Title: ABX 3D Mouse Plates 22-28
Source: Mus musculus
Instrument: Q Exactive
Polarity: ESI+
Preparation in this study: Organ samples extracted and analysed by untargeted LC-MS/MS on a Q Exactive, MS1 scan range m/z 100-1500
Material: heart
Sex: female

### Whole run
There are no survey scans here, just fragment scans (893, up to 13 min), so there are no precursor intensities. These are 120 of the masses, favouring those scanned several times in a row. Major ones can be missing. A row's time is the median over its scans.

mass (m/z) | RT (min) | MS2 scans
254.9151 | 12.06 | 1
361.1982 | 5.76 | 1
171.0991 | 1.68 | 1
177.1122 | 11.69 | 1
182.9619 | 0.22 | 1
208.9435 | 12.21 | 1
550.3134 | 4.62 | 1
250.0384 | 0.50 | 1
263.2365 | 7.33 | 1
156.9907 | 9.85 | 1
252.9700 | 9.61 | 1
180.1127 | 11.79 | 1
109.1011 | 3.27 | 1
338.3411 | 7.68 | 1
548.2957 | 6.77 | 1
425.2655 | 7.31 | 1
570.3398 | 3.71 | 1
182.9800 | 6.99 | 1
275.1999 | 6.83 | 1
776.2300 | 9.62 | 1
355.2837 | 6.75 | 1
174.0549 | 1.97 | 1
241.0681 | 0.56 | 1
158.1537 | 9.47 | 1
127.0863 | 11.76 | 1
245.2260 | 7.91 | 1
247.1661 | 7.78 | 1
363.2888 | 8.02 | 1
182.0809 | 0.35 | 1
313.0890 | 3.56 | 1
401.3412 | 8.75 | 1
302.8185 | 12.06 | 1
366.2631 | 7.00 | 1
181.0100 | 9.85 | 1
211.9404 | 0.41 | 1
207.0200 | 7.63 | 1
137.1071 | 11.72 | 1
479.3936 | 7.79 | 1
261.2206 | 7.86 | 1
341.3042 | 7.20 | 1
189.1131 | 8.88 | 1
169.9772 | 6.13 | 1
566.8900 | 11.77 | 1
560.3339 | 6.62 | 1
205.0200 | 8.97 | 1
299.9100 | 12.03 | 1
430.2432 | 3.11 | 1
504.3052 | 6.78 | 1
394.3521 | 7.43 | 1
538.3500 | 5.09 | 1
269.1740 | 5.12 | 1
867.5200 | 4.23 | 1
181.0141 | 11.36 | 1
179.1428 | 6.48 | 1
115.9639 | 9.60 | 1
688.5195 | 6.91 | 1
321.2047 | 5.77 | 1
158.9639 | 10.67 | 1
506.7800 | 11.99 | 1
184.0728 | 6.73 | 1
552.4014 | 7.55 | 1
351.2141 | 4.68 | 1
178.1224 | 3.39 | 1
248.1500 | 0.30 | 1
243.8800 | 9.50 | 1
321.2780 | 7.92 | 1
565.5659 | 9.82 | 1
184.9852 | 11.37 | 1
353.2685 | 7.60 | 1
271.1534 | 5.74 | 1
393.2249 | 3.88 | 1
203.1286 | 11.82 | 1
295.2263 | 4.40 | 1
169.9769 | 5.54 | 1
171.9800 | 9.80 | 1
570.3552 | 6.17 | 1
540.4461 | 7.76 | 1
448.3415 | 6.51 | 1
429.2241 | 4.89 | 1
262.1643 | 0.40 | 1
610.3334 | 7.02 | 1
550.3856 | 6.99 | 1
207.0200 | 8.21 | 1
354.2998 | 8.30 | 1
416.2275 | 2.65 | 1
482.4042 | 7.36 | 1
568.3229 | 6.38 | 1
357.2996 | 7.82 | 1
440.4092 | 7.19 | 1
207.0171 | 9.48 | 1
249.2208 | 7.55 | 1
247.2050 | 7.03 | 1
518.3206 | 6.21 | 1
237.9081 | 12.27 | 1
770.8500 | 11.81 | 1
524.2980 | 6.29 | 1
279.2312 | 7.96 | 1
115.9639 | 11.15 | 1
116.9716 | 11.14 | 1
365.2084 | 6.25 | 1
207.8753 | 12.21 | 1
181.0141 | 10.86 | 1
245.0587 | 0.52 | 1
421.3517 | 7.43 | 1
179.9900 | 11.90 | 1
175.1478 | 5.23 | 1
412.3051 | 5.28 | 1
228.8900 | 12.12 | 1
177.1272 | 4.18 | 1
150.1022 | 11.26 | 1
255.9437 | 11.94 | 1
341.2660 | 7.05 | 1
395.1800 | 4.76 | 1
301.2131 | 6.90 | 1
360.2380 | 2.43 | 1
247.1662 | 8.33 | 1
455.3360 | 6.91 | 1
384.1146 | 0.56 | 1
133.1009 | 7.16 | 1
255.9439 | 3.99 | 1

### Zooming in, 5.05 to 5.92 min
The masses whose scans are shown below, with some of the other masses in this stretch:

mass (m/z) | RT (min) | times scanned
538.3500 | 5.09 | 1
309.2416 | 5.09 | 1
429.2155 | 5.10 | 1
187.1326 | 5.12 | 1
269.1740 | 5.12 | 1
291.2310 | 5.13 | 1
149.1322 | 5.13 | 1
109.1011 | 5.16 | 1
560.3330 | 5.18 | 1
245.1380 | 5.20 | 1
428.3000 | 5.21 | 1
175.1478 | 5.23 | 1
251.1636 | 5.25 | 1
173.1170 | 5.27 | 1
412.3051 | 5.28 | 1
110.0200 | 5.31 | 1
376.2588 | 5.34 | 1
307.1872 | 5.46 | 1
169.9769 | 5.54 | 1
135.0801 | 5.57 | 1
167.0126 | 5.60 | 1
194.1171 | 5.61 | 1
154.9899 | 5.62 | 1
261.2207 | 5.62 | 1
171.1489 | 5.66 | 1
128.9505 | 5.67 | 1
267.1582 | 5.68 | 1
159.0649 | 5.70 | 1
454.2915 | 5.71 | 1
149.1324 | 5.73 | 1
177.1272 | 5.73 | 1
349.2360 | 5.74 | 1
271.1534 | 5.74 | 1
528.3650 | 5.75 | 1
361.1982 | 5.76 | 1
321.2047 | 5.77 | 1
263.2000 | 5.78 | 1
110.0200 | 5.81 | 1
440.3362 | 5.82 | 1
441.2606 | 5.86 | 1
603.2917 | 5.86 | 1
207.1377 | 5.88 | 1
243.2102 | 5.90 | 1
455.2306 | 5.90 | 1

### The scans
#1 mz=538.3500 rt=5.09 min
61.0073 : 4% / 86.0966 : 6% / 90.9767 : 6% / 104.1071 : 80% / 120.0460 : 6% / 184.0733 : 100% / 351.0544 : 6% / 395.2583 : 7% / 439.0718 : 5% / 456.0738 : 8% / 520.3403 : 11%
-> Probably LPC 18:1;O, C26H52NO8P, as [M+H]+.
Peaks: m/z 86.0966 C5H12N+; m/z 104.1071 C5H14NO+; m/z 184.0733 C5H15NO4P+; m/z 520.3403 C26H51NO7P+ (loss of H2O)

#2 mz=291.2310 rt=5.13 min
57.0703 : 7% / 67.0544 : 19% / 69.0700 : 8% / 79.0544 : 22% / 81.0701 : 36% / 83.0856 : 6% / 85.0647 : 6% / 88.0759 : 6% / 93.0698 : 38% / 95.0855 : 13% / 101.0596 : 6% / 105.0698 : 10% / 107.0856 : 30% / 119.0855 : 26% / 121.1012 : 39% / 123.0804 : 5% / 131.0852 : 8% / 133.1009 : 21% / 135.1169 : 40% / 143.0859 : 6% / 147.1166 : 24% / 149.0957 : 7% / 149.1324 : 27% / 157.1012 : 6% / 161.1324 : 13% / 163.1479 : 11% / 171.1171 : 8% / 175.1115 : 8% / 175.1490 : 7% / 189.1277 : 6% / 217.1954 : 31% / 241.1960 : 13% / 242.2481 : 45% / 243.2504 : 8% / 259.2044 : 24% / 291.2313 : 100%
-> The ion is C19H31O2+.
Peaks: m/z 57.0703 C4H9+; m/z 67.0544 C5H7+; m/z 69.0700 C5H9+; m/z 79.0544 C6H7+; m/z 81.0701 C6H9+; m/z 83.0856 C6H11+; m/z 85.0647 C5H9O+; m/z 93.0698 C7H9+ (loss of C12H22O2); m/z 95.0855 C7H11+ (loss of C12H20O2); m/z 101.0596 C5H9O2+ (loss of C14H22); m/z 105.0698 C8H9+ (loss of C11H22O2); m/z 107.0856 C8H11+ (loss of C11H20O2); m/z 119.0855 C9H11+ (loss of C10H20O2); m/z 121.1012 C9H13+ (loss of C10H18O2); m/z 123.0804 C8H11O+ (loss of C11H20O); m/z 131.0852 C10H11+ (loss of C9H20O2); m/z 133.1009 C10H13+ (loss of C9H18O2); m/z 135.1169 C10H15+ (loss of C9H16O2); m/z 143.0859 C11H11+; m/z 147.1166 C11H15+ (loss of C8H16O2); m/z 149.0957 C10H13O+ (loss of C9H18O); m/z 149.1324 C11H17+ (loss of C8H14O2); m/z 157.1012 C12H13+; m/z 161.1324 C12H17+ (loss of C7H14O2); m/z 163.1479 C12H19+ (loss of C7H12O2); m/z 175.1115 C12H15O+ (loss of C7H16O); m/z 189.1277 C13H17O+ (loss of C6H14O); m/z 217.1954 C16H25+ (loss of C3H6O2); m/z 291.2313 precursor

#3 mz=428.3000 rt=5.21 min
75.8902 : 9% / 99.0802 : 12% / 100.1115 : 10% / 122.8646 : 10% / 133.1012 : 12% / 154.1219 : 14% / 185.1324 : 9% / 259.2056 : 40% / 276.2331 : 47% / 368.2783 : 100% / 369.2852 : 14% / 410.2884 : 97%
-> Ion formula probably C23H42NO6+.

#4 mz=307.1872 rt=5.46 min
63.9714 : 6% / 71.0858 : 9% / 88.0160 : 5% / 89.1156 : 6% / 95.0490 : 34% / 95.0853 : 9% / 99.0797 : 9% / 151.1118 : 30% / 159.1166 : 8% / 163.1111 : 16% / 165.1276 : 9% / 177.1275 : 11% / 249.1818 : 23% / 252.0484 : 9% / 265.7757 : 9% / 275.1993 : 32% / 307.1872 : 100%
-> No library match. No formula scored well. Fragments with one fitting formula: 165.1276 C11H17O+, 151.1118 C10H15O+, 95.0853 C7H11+, 95.0490 C6H7O+, 71.0858 C5H11+.

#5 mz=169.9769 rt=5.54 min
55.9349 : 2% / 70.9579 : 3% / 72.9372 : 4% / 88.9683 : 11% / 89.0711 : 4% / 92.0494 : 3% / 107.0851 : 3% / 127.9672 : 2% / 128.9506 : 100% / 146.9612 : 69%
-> Likely inorganic or metal-containing ion.

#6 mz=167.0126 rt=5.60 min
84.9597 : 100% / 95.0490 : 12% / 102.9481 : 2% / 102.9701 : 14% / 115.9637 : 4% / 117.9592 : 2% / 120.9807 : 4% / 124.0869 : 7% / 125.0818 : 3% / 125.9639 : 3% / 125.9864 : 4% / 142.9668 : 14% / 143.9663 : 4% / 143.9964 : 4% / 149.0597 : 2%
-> Likely inorganic or metal-containing ion.

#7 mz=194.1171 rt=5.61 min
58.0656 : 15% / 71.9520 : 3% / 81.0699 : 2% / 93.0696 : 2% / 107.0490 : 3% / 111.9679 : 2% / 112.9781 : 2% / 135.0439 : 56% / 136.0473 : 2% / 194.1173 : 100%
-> [M]+ of C11H16NO2; best candidate, uncertain: (4-carboxyphenyl)methyl-trimethylazanium, C[N+](C)(C)Cc1ccc(C(=O)O)cc1.
Chance of each structure for C11H16NO2 [M]+: (4-carboxyphenyl)methyl-trimethylazanium, C[N+](C)(C)Cc1ccc(C(=O)O)cc1 (57%); (3-carboxyphenyl)methyl-trimethylazanium, C[N+](C)(C)Cc1cccc(C(=O)O)c1 (6%); other (37%)
Peaks: m/z 58.0656 C3H8N+ (loss of C8H8O2); m/z 107.0490 C7H7O+ (loss of C4H9NO); m/z 135.0439 C8H7O2+ (loss of C3H9N); m/z 194.1173 precursor

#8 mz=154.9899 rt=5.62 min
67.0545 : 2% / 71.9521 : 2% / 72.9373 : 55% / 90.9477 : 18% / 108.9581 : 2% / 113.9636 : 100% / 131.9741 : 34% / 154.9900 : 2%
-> Likely inorganic or metal-containing ion.

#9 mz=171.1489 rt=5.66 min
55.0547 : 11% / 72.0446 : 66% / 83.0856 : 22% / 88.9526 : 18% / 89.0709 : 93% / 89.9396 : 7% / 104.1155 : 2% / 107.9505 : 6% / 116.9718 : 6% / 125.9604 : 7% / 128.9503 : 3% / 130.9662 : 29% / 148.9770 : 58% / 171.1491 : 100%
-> [M+H]+ of C9H18N2O; best candidate, uncertain: 3-Cyclohexyl-1,1-dimethylurea, CN(C)C(=O)NC1CCCCC1.
Chance of each structure for C9H18N2O [M+H]+: 3-Cyclohexyl-1,1-dimethylurea, CN(C)C(=O)NC1CCCCC1 (59%); other (41%)
Peaks: m/z 55.0547 C4H7+ (loss of C5H12N2O); m/z 72.0446 C3H6NO+ (loss of C6H13N); m/z 83.0856 C6H11+ (loss of C3H8N2O); m/z 89.0709 C3H9N2O+ (loss of C6H10); m/z 171.1491 precursor

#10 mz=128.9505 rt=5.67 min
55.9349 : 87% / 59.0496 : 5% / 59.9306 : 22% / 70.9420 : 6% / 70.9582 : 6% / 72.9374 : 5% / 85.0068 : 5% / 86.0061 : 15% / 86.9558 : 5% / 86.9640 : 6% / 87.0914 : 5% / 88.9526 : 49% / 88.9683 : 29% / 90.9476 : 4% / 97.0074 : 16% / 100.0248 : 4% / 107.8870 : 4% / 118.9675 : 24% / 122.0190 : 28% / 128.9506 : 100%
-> Likely inorganic or metal-containing ion.

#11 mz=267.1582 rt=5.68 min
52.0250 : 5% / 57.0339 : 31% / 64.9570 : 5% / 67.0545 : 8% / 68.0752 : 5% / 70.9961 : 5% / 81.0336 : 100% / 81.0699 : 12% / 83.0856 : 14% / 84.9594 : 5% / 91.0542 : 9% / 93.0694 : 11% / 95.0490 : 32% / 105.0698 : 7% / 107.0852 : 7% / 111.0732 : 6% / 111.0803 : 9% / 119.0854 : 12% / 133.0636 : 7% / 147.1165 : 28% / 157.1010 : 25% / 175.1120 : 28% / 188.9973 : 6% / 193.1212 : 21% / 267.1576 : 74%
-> C15H23O4+; most likely C15H22O4 as [M+H]+. No structure assigned.
Chance of each structure for C15H22O4 [M+H]+: O=C(CCCCCCCc1ccco1)OCC1CO1 (in silico) (14%); other (86%)
Peaks: m/z 57.0339 C3H5O+; m/z 67.0545 C5H7+; m/z 81.0336 C5H5O+ (loss of C10H18O3); m/z 81.0699 C6H9+ (loss of C9H14O4); m/z 83.0856 C6H11+ (loss of C9H12O4); m/z 91.0542 C7H7+ (loss of C8H16O4); m/z 93.0694 C7H9+ (loss of C8H14O4); m/z 95.0490 C6H7O+ (loss of C9H16O3); m/z 105.0698 C8H9+ (loss of C7H14O4); m/z 107.0852 C8H11+ (loss of C7H12O4); m/z 111.0803 C7H11O+ (loss of C8H12O3); m/z 119.0854 C9H11+ (loss of C6H12O4); m/z 147.1165 C11H15+ (loss of C4H8O4); m/z 157.1010 C12H13+; m/z 175.1120 C12H15O+ (loss of C3H8O3); m/z 267.1576 precursor

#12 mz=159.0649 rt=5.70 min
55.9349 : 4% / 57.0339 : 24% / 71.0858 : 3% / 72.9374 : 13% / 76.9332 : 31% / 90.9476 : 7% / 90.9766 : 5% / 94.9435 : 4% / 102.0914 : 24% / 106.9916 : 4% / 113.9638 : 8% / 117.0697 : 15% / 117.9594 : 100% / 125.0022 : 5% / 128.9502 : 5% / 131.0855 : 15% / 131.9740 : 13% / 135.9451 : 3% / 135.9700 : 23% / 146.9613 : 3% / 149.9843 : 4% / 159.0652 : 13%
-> Ion formula probably C7H11O4+. A better scan would help confirm this. Some main peaks are unassigned, so the spectrum may be mixed.

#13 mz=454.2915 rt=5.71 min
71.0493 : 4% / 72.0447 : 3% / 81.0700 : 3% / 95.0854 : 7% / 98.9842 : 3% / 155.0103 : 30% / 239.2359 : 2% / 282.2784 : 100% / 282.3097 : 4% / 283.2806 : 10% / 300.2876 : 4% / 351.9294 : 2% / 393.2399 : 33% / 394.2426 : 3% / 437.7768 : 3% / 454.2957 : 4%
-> Probably LPE 16:0, C21H44NO7P, as [M+H]+.
Peaks: m/z 71.0493 C4H7O+; m/z 95.0854 C7H11+; m/z 155.0103 C3H8O5P+; m/z 282.2784 C18H36NO+ (loss of C3H9O6P); m/z 393.2399 C19H38O6P+ (loss of C2H7NO); m/z 454.2957 precursor

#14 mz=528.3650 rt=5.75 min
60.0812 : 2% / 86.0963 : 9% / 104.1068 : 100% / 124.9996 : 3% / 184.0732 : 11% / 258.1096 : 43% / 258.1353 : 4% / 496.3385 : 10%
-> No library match. No formula scored well. Fragments with one fitting formula: 104.1068 C5H14NO+, 86.0963 C5H12N+. Often a marker: 104.1068 (choline); isomers are possible.

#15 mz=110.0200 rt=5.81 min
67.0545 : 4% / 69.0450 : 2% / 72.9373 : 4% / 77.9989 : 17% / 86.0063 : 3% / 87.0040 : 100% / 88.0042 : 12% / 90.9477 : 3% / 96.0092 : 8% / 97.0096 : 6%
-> Likely inorganic or metal-containing ion. A better scan would help confirm this.

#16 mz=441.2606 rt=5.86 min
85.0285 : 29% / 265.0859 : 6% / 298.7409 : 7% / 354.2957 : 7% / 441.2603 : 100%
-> Ion formula probably C25H38NaO5+.
Chance of each structure for C25H38O5 [M+Na]+: Simvastatin, CCC(C)(C)C(=O)OC1CC(C)C=C2C=CC(C)C(CCC3CC(O)CC(=O)O3)C21 (27%); other (73%)
Peaks: m/z 85.0285 C4H5O2+; m/z 441.2603 precursor

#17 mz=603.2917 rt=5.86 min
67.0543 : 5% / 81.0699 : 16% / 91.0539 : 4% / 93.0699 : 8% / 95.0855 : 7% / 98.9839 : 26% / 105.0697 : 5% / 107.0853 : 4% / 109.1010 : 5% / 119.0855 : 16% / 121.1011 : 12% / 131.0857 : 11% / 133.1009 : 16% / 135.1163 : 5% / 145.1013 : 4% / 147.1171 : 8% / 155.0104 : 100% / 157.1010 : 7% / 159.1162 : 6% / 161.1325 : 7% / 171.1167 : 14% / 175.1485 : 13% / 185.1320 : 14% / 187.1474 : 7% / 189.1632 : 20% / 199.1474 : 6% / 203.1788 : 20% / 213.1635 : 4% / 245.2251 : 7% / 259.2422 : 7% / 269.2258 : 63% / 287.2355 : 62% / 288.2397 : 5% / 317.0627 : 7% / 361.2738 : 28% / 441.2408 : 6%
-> Ion formula probably C29H48O11P+.
Peaks: m/z 67.0543 C5H7+; m/z 81.0699 C6H9+; m/z 93.0699 C7H9+; m/z 95.0855 C7H11+; m/z 98.9839 H4O4P+; m/z 105.0697 C8H9+; m/z 107.0853 C8H11+; m/z 109.1010 C8H13+; m/z 119.0855 C9H11+; m/z 121.1011 C9H13+; m/z 131.0857 C10H11+; m/z 133.1009 C10H13+; m/z 135.1163 C10H15+; m/z 145.1013 C11H13+; m/z 147.1171 C11H15+; m/z 155.0104 C3H8O5P+; m/z 157.1010 C12H13+; m/z 159.1162 C12H15+; m/z 161.1325 C12H17+; m/z 171.1167 C13H15+; m/z 175.1485 C13H19+; m/z 185.1320 C14H17+; m/z 187.1474 C14H19+; m/z 189.1632 C14H21+; m/z 199.1474 C15H19+; m/z 203.1788 C15H23+; m/z 213.1635 C16H21+; m/z 259.2422 C19H31+; m/z 269.2258 C20H29+; m/z 317.0627 C9H18O10P+; m/z 361.2738 C23H37O3+; m/z 441.2408 C23H38O6P+ (loss of C6H10O5)

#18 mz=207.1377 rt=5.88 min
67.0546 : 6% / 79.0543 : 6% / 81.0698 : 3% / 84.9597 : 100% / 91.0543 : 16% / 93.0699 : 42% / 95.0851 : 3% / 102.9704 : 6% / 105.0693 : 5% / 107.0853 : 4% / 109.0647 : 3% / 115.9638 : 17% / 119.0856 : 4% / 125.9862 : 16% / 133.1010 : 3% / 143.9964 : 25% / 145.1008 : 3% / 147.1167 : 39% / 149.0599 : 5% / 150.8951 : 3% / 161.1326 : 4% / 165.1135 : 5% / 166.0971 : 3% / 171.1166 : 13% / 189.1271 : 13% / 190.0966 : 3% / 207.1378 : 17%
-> The ion is C13H19O2+. Some main peaks are unassigned, so the spectrum may be mixed.

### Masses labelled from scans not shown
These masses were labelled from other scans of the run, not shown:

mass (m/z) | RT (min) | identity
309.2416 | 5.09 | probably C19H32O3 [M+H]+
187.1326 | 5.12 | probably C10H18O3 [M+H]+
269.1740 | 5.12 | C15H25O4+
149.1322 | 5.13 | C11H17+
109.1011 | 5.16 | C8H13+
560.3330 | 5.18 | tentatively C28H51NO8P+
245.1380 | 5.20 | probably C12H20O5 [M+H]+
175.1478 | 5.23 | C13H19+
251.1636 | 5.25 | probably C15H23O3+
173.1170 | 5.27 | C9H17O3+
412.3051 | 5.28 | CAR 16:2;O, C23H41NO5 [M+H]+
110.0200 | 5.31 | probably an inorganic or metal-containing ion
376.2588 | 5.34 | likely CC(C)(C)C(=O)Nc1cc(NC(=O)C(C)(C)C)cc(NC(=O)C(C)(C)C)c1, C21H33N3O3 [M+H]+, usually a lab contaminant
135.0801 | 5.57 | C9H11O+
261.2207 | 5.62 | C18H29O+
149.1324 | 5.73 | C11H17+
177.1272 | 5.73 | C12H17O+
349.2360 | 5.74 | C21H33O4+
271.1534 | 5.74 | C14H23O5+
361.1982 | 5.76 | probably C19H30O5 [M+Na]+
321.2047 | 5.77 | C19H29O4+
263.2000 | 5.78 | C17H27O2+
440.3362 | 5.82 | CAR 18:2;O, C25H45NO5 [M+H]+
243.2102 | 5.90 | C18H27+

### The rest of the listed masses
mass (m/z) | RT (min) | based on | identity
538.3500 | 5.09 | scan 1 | likely LPC 18:1;O, C26H52NO8P [M+H]+
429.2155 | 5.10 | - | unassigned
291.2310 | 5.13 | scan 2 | C19H31O2+
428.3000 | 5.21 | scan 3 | tentatively C23H42NO6+
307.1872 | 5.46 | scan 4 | unassigned
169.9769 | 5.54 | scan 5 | probably an inorganic or metal-containing ion
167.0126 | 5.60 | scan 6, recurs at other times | probably an inorganic or metal-containing ion (perhaps background, or a peak's tail)
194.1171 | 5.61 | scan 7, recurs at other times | tentatively (4-carboxyphenyl)methyl-trimethylazanium, C11H16NO2 [M]+, usually a lab contaminant (perhaps background, or a peak's tail)
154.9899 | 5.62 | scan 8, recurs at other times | probably an inorganic or metal-containing ion (perhaps background, or a peak's tail)
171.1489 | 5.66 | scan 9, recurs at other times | tentatively 3-Cyclohexyl-1,1-dimethylurea, C9H18N2O [M+H]+ (perhaps background, or a peak's tail)
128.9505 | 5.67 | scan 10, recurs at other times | probably an inorganic or metal-containing ion (perhaps background, or a peak's tail)
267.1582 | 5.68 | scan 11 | probably C15H22O4 [M+H]+
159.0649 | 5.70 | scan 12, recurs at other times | tentatively C7H11O4+ (the spectrum may be mixed) (perhaps background, or a peak's tail)
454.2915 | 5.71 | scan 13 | likely LPE 16:0, C21H44NO7P [M+H]+
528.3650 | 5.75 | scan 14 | unassigned
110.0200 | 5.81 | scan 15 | probably an inorganic or metal-containing ion
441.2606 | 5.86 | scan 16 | tentatively C25H38NaO5+
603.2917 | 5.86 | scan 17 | tentatively C29H48O11P+
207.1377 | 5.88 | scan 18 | probably C13H19O2+ (the spectrum may be mixed)
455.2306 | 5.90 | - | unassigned